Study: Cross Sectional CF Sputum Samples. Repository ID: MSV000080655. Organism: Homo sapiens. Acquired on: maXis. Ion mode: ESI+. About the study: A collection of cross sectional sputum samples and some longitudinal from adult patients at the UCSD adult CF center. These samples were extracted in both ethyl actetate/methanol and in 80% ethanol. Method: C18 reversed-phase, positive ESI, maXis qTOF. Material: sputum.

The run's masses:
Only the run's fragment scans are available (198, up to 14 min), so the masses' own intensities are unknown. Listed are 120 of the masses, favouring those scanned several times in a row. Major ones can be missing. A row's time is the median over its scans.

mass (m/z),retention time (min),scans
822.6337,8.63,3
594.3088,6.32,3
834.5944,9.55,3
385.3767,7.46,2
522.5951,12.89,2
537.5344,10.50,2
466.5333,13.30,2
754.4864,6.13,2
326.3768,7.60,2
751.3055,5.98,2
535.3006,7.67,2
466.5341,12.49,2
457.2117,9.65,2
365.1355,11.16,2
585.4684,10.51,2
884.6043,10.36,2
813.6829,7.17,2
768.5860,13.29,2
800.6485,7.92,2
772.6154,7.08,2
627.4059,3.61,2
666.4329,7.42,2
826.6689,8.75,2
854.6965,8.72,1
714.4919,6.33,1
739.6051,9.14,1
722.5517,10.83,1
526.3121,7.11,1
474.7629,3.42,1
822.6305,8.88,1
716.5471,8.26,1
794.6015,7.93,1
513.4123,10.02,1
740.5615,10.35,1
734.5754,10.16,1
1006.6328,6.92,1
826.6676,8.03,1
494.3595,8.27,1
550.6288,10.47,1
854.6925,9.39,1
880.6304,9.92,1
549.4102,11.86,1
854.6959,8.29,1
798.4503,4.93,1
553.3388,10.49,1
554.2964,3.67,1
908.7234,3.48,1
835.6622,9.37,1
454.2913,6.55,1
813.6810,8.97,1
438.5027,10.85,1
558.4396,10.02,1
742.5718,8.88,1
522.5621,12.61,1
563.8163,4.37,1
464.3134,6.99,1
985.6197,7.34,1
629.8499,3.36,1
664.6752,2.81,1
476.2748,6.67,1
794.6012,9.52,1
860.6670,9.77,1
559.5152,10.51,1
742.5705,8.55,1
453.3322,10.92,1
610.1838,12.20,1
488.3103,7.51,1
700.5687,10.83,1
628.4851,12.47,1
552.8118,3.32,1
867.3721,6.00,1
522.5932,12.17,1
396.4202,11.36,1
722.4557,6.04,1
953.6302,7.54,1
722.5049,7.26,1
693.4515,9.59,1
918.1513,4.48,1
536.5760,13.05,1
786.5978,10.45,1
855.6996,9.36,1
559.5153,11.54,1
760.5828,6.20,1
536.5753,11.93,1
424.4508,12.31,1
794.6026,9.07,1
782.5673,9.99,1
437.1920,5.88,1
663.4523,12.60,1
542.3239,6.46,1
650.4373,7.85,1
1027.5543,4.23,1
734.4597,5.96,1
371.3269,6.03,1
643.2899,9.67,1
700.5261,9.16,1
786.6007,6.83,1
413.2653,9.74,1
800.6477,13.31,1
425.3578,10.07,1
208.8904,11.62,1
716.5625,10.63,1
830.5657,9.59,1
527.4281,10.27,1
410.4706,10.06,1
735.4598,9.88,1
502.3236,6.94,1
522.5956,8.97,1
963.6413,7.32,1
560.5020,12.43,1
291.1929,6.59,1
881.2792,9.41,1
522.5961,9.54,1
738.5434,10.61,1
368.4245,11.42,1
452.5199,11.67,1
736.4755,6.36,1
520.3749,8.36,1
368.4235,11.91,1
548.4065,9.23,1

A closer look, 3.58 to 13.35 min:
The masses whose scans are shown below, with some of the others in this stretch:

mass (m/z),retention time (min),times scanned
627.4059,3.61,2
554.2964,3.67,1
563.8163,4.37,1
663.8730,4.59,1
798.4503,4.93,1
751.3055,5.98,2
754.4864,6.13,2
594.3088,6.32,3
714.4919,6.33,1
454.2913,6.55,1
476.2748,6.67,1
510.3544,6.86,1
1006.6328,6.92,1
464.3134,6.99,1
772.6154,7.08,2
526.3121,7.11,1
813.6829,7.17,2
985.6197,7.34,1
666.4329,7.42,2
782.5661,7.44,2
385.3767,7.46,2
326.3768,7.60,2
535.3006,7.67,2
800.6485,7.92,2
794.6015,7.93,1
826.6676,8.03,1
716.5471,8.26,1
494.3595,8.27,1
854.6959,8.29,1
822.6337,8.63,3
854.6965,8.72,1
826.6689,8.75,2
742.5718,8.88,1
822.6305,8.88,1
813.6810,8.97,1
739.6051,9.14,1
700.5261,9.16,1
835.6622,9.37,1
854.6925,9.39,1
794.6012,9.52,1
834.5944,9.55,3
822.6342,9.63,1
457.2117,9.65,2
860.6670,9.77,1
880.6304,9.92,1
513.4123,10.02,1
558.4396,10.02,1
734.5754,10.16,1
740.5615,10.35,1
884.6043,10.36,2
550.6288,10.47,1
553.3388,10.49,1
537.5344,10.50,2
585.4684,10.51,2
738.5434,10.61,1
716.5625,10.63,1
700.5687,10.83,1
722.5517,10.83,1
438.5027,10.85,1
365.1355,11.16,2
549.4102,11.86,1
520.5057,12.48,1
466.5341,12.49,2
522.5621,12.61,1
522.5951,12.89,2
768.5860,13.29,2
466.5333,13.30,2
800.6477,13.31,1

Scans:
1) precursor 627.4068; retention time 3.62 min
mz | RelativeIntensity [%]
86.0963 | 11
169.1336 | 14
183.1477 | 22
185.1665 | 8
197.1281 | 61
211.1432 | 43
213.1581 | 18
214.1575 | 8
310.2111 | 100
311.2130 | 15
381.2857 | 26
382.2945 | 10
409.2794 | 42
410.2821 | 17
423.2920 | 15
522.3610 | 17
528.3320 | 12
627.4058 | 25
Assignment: Ion C30H55N6O8+, likely [M+H]+ of C30H54N6O8; structure open.
Peak assignments: m/z 627.4058 precursor; m/z 528.3320 C29H44N4O5+•; m/z 382.2945 C22H40NO4+; m/z 214.1575 C15H20N+; m/z 211.1432 C11H19N2O2+; m/z 197.1281 C10H17N2O2+; m/z 169.1336 C9H17N2O+; m/z 86.0963 C5H12N+

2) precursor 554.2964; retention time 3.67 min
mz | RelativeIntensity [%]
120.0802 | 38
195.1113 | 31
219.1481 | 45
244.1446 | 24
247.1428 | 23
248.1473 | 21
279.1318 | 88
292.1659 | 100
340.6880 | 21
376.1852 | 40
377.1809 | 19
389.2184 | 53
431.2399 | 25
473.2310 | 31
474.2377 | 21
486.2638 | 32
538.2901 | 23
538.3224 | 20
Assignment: Fragments with one fitting formula: 120.0802 C8H10N+.

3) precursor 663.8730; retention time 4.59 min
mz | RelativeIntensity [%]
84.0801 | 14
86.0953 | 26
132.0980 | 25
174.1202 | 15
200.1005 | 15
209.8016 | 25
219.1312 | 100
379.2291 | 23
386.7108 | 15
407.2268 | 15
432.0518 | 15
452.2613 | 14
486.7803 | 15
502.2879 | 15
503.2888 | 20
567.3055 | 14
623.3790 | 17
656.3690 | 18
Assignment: Fragments with one fitting formula: 86.0953 C5H12N+, 84.0801 C5H10N+.

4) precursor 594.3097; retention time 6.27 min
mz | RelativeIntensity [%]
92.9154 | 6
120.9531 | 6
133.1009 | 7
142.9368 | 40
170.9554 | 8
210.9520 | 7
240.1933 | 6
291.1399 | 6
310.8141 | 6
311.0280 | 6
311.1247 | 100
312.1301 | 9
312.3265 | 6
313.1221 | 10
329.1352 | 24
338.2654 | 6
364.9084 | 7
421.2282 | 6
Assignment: Fragments with one fitting formula: 133.1009 C10H13+.

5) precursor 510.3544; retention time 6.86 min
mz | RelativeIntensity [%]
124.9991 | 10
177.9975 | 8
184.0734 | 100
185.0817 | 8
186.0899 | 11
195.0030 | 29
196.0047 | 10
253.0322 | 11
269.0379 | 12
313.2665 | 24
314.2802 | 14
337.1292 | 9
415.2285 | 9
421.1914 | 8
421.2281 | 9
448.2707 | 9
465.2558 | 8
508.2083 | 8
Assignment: Best ion formula, uncertain: C25H53NO7P+. Class: Glycerophospholipids.
Peak assignments: m/z 186.0899 C5H17NO4P+; m/z 185.0817 C9H13O4+; m/z 124.9991 C2H6O4P+

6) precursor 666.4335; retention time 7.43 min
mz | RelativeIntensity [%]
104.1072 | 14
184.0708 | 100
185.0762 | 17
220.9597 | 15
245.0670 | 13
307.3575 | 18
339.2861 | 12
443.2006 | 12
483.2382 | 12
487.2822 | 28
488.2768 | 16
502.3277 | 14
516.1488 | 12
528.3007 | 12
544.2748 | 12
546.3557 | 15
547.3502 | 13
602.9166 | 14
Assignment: Best ion formula, uncertain: C33H65NO10P+.

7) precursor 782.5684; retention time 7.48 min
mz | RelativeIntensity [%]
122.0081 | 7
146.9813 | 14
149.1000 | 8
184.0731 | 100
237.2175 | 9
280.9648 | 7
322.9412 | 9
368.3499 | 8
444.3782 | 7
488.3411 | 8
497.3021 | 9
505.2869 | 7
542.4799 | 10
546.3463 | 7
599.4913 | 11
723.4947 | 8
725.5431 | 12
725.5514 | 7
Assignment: Ion C44H81NO8P+, likely [M+H]+ of C44H80NO8P; structure open.
Peak assignments: m/z 725.5514 C42H78O7P+ loss of C2H3NO; m/z 725.5431 C42H78O7P+ loss of C2H3NO; m/z 723.4947 C41H72O8P+ loss of C3H9N; m/z 542.4799 C32H64NO5+; m/z 497.3021 C27H46O6P+; m/z 368.3499 C23H46NO2+; m/z 122.0081 C2H4NO5+

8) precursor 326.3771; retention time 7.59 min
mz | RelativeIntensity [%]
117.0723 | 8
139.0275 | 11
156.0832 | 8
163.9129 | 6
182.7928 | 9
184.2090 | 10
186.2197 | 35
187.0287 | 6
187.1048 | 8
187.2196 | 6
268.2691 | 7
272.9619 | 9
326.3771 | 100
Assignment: Composition C22H48N+; not identified further.

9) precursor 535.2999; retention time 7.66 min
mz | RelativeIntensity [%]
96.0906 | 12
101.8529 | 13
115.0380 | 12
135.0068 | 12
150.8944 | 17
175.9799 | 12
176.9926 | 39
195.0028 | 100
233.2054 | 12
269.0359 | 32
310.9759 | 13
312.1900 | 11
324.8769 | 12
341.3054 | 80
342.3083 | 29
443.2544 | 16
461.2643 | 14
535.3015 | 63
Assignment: Tentatively the lipid LPG 18:0 (C24H49O9P, [M+Na]+).
Peak assignments: m/z 535.3015 precursor; m/z 341.3054 C21H41O3+; m/z 195.0028 C3H9NaO6P+; m/z 176.9926 C3H7NaO5P+; m/z 115.0380 C5H7O3+

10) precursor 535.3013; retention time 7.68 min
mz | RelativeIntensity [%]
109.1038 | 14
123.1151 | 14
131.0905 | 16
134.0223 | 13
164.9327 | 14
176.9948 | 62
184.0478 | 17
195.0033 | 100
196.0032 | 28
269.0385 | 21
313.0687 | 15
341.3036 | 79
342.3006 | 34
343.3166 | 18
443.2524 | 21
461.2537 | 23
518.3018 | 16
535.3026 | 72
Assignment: Tentatively the lipid LPG 18:0 (C24H49O9P, [M+Na]+).

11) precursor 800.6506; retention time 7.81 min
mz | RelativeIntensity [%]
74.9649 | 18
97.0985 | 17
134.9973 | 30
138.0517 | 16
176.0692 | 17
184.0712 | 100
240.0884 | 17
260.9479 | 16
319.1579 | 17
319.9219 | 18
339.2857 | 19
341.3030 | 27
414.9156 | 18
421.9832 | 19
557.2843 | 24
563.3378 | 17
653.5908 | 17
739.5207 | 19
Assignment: Best ion formula, uncertain: C46H91NO7P+. This scan alone may not settle the call. Some main peaks are unassigned, so the spectrum may be mixed.

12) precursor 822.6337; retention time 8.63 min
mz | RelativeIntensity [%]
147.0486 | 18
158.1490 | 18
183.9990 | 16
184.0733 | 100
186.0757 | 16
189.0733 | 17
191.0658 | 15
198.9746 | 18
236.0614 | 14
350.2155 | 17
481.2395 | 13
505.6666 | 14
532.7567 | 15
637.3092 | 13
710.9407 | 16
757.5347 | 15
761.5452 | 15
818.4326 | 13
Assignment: Best ion formula, uncertain: C48H89NO7P+. This scan alone may not settle the call.

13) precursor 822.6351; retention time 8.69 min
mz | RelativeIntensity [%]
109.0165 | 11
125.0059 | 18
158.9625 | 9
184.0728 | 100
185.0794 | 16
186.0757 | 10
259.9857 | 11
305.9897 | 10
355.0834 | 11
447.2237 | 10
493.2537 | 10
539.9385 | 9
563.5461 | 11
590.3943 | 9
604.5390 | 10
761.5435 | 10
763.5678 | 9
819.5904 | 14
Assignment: Ion C48H89NO7P+, likely [M+H]+ of C48H88NO7P; structure open.
Peak assignments: m/z 763.5678 C45H80O7P+ loss of C3H9N; m/z 604.5390 C35H75NO4P+; m/z 563.5461 C40H69N+•; m/z 109.0165 C5H3NO2+•

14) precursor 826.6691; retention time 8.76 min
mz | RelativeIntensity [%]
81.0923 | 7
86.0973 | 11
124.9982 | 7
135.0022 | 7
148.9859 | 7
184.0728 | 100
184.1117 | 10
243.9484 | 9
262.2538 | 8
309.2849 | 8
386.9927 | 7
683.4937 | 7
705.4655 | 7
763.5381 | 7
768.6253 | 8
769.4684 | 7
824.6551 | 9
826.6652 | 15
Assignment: Level 3: PC O-40:3 | C48H92NO7P | [M+H]+.
Peak assignments: m/z 826.6652 precursor; m/z 768.6253 C45H87NO6P+ loss of C3H6O; m/z 262.2538 C18H32N+; m/z 184.1117 C13H14N+; m/z 86.0973 C5H12N+

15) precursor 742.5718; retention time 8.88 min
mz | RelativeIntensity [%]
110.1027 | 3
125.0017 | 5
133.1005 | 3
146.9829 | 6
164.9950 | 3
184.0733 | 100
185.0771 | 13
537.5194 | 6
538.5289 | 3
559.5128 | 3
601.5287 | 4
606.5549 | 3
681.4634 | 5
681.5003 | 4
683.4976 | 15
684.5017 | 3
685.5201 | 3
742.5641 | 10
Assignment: Probably PC O-34:3, C42H80NO7P, as [M+H]+.
Peak assignments: m/z 683.4976 C39H72O7P+ loss of C3H9N; m/z 601.5287 C36H74O4P+

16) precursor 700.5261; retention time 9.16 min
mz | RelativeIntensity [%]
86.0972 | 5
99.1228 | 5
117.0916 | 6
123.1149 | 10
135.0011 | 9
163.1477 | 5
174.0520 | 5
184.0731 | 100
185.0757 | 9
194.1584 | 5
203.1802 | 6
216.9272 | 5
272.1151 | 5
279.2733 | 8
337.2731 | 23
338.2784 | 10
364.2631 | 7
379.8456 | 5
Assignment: Best ion formula, uncertain: C39H75NO7P+.
Peak assignments: m/z 337.2731 C21H37O3+; m/z 203.1802 C15H23+; m/z 174.0520 C3H13NO5P+; m/z 163.1477 C12H19+; m/z 117.0916 C6H13O2+; m/z 86.0972 C5H12N+

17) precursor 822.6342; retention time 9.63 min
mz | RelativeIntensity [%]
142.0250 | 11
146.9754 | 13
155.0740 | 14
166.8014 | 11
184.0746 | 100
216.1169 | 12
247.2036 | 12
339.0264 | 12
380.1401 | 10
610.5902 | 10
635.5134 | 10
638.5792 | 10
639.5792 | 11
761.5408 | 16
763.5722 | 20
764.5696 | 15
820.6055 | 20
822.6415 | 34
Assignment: ether phosphatidylcholine; PC O-40:5; C48H88NO7P; [M+H]+.
Peak assignments: m/z 822.6415 precursor; m/z 764.5696 C45H81O7P+•; m/z 635.5134 C39H72O4P+; m/z 610.5902 C42H76NO+; m/z 155.0740 C11H9N+•; m/z 142.0250 C6H6O4+•

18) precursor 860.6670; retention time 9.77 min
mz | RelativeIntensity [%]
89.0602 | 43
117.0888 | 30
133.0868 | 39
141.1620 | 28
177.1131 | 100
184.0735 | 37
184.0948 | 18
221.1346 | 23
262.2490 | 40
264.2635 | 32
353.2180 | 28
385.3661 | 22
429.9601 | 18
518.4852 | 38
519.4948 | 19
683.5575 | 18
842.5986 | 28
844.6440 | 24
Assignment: Fragments with one fitting formula: 89.0602 C4H9O2+.

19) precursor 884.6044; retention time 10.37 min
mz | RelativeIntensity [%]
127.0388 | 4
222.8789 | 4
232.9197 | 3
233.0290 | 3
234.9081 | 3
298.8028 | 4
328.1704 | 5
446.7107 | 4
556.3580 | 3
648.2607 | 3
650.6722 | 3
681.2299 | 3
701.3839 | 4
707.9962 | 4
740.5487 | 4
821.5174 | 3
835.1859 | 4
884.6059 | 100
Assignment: Composition C46H87NNaO13+; not identified further. This ion alone may not settle the call.

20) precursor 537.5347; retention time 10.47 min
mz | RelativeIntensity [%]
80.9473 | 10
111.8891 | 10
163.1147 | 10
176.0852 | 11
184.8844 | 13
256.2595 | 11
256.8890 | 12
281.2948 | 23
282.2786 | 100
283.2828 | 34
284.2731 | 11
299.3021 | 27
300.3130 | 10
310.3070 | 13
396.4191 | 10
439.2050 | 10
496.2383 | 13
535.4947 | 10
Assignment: Best ion formula, uncertain: C34H69N2O2+. Some main peaks are unassigned, so the spectrum may be mixed.

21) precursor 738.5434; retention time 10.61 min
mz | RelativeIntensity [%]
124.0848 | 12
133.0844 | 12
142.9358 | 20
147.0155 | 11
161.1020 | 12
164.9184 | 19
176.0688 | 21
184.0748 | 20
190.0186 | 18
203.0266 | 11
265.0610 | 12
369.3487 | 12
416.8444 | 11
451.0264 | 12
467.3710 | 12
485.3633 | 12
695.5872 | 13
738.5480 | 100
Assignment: Lipid: PC O-34:5 (C42H76NO7P, [M+H]+).
Peak assignments: m/z 738.5480 precursor; m/z 265.0610 C13H14O4P+

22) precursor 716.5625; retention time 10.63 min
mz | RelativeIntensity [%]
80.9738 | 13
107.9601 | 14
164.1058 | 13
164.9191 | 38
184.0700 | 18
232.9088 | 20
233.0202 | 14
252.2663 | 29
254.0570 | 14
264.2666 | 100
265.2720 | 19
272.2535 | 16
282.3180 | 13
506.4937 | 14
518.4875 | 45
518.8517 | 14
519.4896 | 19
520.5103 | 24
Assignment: Tentatively the lipid HexCer 34:1;O3 (C40H77NO9, [M+H]+).

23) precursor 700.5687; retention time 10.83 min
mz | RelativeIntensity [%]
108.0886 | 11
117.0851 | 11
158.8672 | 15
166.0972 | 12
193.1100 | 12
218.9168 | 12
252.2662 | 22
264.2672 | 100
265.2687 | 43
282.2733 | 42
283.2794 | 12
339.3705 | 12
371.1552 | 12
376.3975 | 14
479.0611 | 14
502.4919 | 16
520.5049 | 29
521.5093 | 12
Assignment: Lipid: HexCer 18:1;O2/16:0 (C40H77NO8, [M+H]+).
Peak assignments: m/z 520.5049 C34H66NO2+; m/z 264.2672 C18H34N+; m/z 193.1100 C11H15NO2+•

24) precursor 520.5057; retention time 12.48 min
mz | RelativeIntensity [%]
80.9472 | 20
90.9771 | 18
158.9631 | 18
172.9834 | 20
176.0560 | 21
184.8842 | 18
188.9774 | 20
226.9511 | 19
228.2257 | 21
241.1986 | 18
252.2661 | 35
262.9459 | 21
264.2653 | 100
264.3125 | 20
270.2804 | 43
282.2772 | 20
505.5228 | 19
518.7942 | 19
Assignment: Best ion formula, uncertain: C34H66NO2+. This scan alone may not settle the call. Some main peaks are unassigned, so the spectrum may be mixed.

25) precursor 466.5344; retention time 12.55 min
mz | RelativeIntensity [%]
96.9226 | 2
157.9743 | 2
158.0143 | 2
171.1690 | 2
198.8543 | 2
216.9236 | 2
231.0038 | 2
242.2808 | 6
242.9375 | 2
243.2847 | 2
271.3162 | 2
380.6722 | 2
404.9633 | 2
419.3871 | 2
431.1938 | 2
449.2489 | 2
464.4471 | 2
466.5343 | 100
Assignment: Best ion formula, uncertain: C32H68N+.

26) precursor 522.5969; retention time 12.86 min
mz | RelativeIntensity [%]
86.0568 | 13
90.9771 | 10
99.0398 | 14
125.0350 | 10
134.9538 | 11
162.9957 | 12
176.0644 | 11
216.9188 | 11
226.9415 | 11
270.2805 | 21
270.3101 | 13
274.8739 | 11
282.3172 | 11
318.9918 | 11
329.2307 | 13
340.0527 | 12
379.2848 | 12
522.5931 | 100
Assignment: Best ion formula, uncertain: C36H76N+.

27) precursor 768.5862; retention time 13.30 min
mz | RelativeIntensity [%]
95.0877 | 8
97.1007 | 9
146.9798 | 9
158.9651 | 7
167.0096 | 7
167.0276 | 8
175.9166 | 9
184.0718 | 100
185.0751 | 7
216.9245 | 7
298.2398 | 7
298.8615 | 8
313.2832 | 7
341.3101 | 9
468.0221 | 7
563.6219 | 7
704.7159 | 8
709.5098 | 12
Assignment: Best ion formula, uncertain: C44H83NO7P+.
Peak assignments: m/z 167.0096 C4H8O5P+; m/z 97.1007 C7H13+

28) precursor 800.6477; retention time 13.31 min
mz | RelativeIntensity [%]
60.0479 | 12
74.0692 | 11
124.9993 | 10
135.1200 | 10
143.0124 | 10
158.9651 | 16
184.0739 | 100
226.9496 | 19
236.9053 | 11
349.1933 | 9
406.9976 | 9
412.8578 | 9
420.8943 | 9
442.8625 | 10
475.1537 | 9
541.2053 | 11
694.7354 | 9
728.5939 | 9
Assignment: ether phosphatidylcholine; PC O-38:2; C46H90NO7P; [M+H]+.
Peak assignments: m/z 728.5939 C42H83NO6P+ loss of C4H8O; m/z 124.9993 C2H6O4P+

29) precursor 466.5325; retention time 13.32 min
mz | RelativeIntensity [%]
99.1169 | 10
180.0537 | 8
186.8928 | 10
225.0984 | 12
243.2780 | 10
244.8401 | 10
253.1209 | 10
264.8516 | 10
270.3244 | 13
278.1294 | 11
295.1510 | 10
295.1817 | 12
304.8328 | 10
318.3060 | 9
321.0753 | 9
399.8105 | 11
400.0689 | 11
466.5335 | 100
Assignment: Best ion formula, uncertain: C32H68N+. This scan alone may not settle the call. Some main peaks are unassigned, so the spectrum may be mixed.

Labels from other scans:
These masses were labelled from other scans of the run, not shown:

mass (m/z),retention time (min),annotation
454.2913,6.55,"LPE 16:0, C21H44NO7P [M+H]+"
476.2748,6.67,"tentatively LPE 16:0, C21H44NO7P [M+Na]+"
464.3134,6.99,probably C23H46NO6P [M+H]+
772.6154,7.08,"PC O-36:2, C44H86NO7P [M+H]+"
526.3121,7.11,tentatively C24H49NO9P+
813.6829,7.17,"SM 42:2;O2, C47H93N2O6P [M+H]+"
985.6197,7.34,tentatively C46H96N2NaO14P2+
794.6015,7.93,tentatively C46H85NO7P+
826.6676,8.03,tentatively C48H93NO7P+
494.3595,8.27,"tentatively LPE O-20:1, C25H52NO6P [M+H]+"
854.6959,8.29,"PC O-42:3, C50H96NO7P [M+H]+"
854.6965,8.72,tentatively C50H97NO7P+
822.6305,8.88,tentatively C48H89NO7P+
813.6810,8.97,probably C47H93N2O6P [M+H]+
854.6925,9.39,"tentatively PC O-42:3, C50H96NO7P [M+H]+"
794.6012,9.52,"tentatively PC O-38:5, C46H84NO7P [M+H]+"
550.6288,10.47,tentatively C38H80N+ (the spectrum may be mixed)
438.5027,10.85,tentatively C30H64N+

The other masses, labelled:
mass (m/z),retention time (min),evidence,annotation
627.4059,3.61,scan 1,probably C30H54N6O8 [M+H]+
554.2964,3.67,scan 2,no label
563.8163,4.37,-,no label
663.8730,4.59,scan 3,no label
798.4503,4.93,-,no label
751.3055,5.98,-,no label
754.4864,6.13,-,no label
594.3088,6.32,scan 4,no label
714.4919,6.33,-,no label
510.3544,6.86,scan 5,tentatively C25H53NO7P+
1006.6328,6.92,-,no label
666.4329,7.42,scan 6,tentatively C33H65NO10P+
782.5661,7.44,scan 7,probably C44H80NO8P [M+H]+
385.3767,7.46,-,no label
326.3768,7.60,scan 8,probably C22H48N+
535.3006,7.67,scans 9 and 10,"tentatively LPG 18:0, C24H49O9P [M+Na]+"
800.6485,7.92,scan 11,tentatively C46H91NO7P+ (the spectrum may be mixed)
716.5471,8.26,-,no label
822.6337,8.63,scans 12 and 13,probably C48H88NO7P [M+H]+
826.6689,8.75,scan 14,"PC O-40:3, C48H92NO7P [M+H]+"
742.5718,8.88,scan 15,"likely PC O-34:3, C42H80NO7P [M+H]+"
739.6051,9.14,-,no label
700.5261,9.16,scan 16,tentatively C39H75NO7P+
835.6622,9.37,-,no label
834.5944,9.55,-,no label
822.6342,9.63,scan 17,"PC O-40:5, C48H88NO7P [M+H]+"
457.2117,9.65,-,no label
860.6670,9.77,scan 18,no label
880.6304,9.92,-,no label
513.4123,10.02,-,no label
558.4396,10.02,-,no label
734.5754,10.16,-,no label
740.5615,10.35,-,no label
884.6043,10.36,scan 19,probably C46H87NNaO13+
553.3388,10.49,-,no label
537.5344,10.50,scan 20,tentatively C34H69N2O2+ (the spectrum may be mixed)
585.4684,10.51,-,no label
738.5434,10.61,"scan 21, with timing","PC O-34:5, C42H76NO7P [M+H]+, though it may just be [M+Na]+ of the molecule that gives 716.5625 (tentatively HexCer 34:1;O3)"
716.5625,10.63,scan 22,"tentatively HexCer 34:1;O3, C40H77NO9 [M+H]+"
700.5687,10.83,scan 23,"HexCer 18:1;O2/16:0, C40H77NO8 [M+H]+"
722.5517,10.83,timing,probably [M+Na]+ of the molecule that gives 700.5687 (HexCer 18:1;O2/16:0)
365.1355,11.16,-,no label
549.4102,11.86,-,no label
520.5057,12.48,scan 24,tentatively C34H66NO2+ (the spectrum may be mixed)
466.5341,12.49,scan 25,tentatively C32H68N+
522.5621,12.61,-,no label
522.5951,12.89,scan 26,tentatively C36H76N+
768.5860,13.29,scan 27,tentatively C44H83NO7P+
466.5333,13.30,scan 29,tentatively C32H68N+ (the spectrum may be mixed)
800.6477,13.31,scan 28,"PC O-38:2, C46H90NO7P [M+H]+"

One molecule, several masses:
- At 10.83 min, 2 masses probably come from one molecule, HexCer 18:1;O2/16:0 (C40H77NO8): 700.5687 [M+H]+ and 722.5517 [M+Na]+.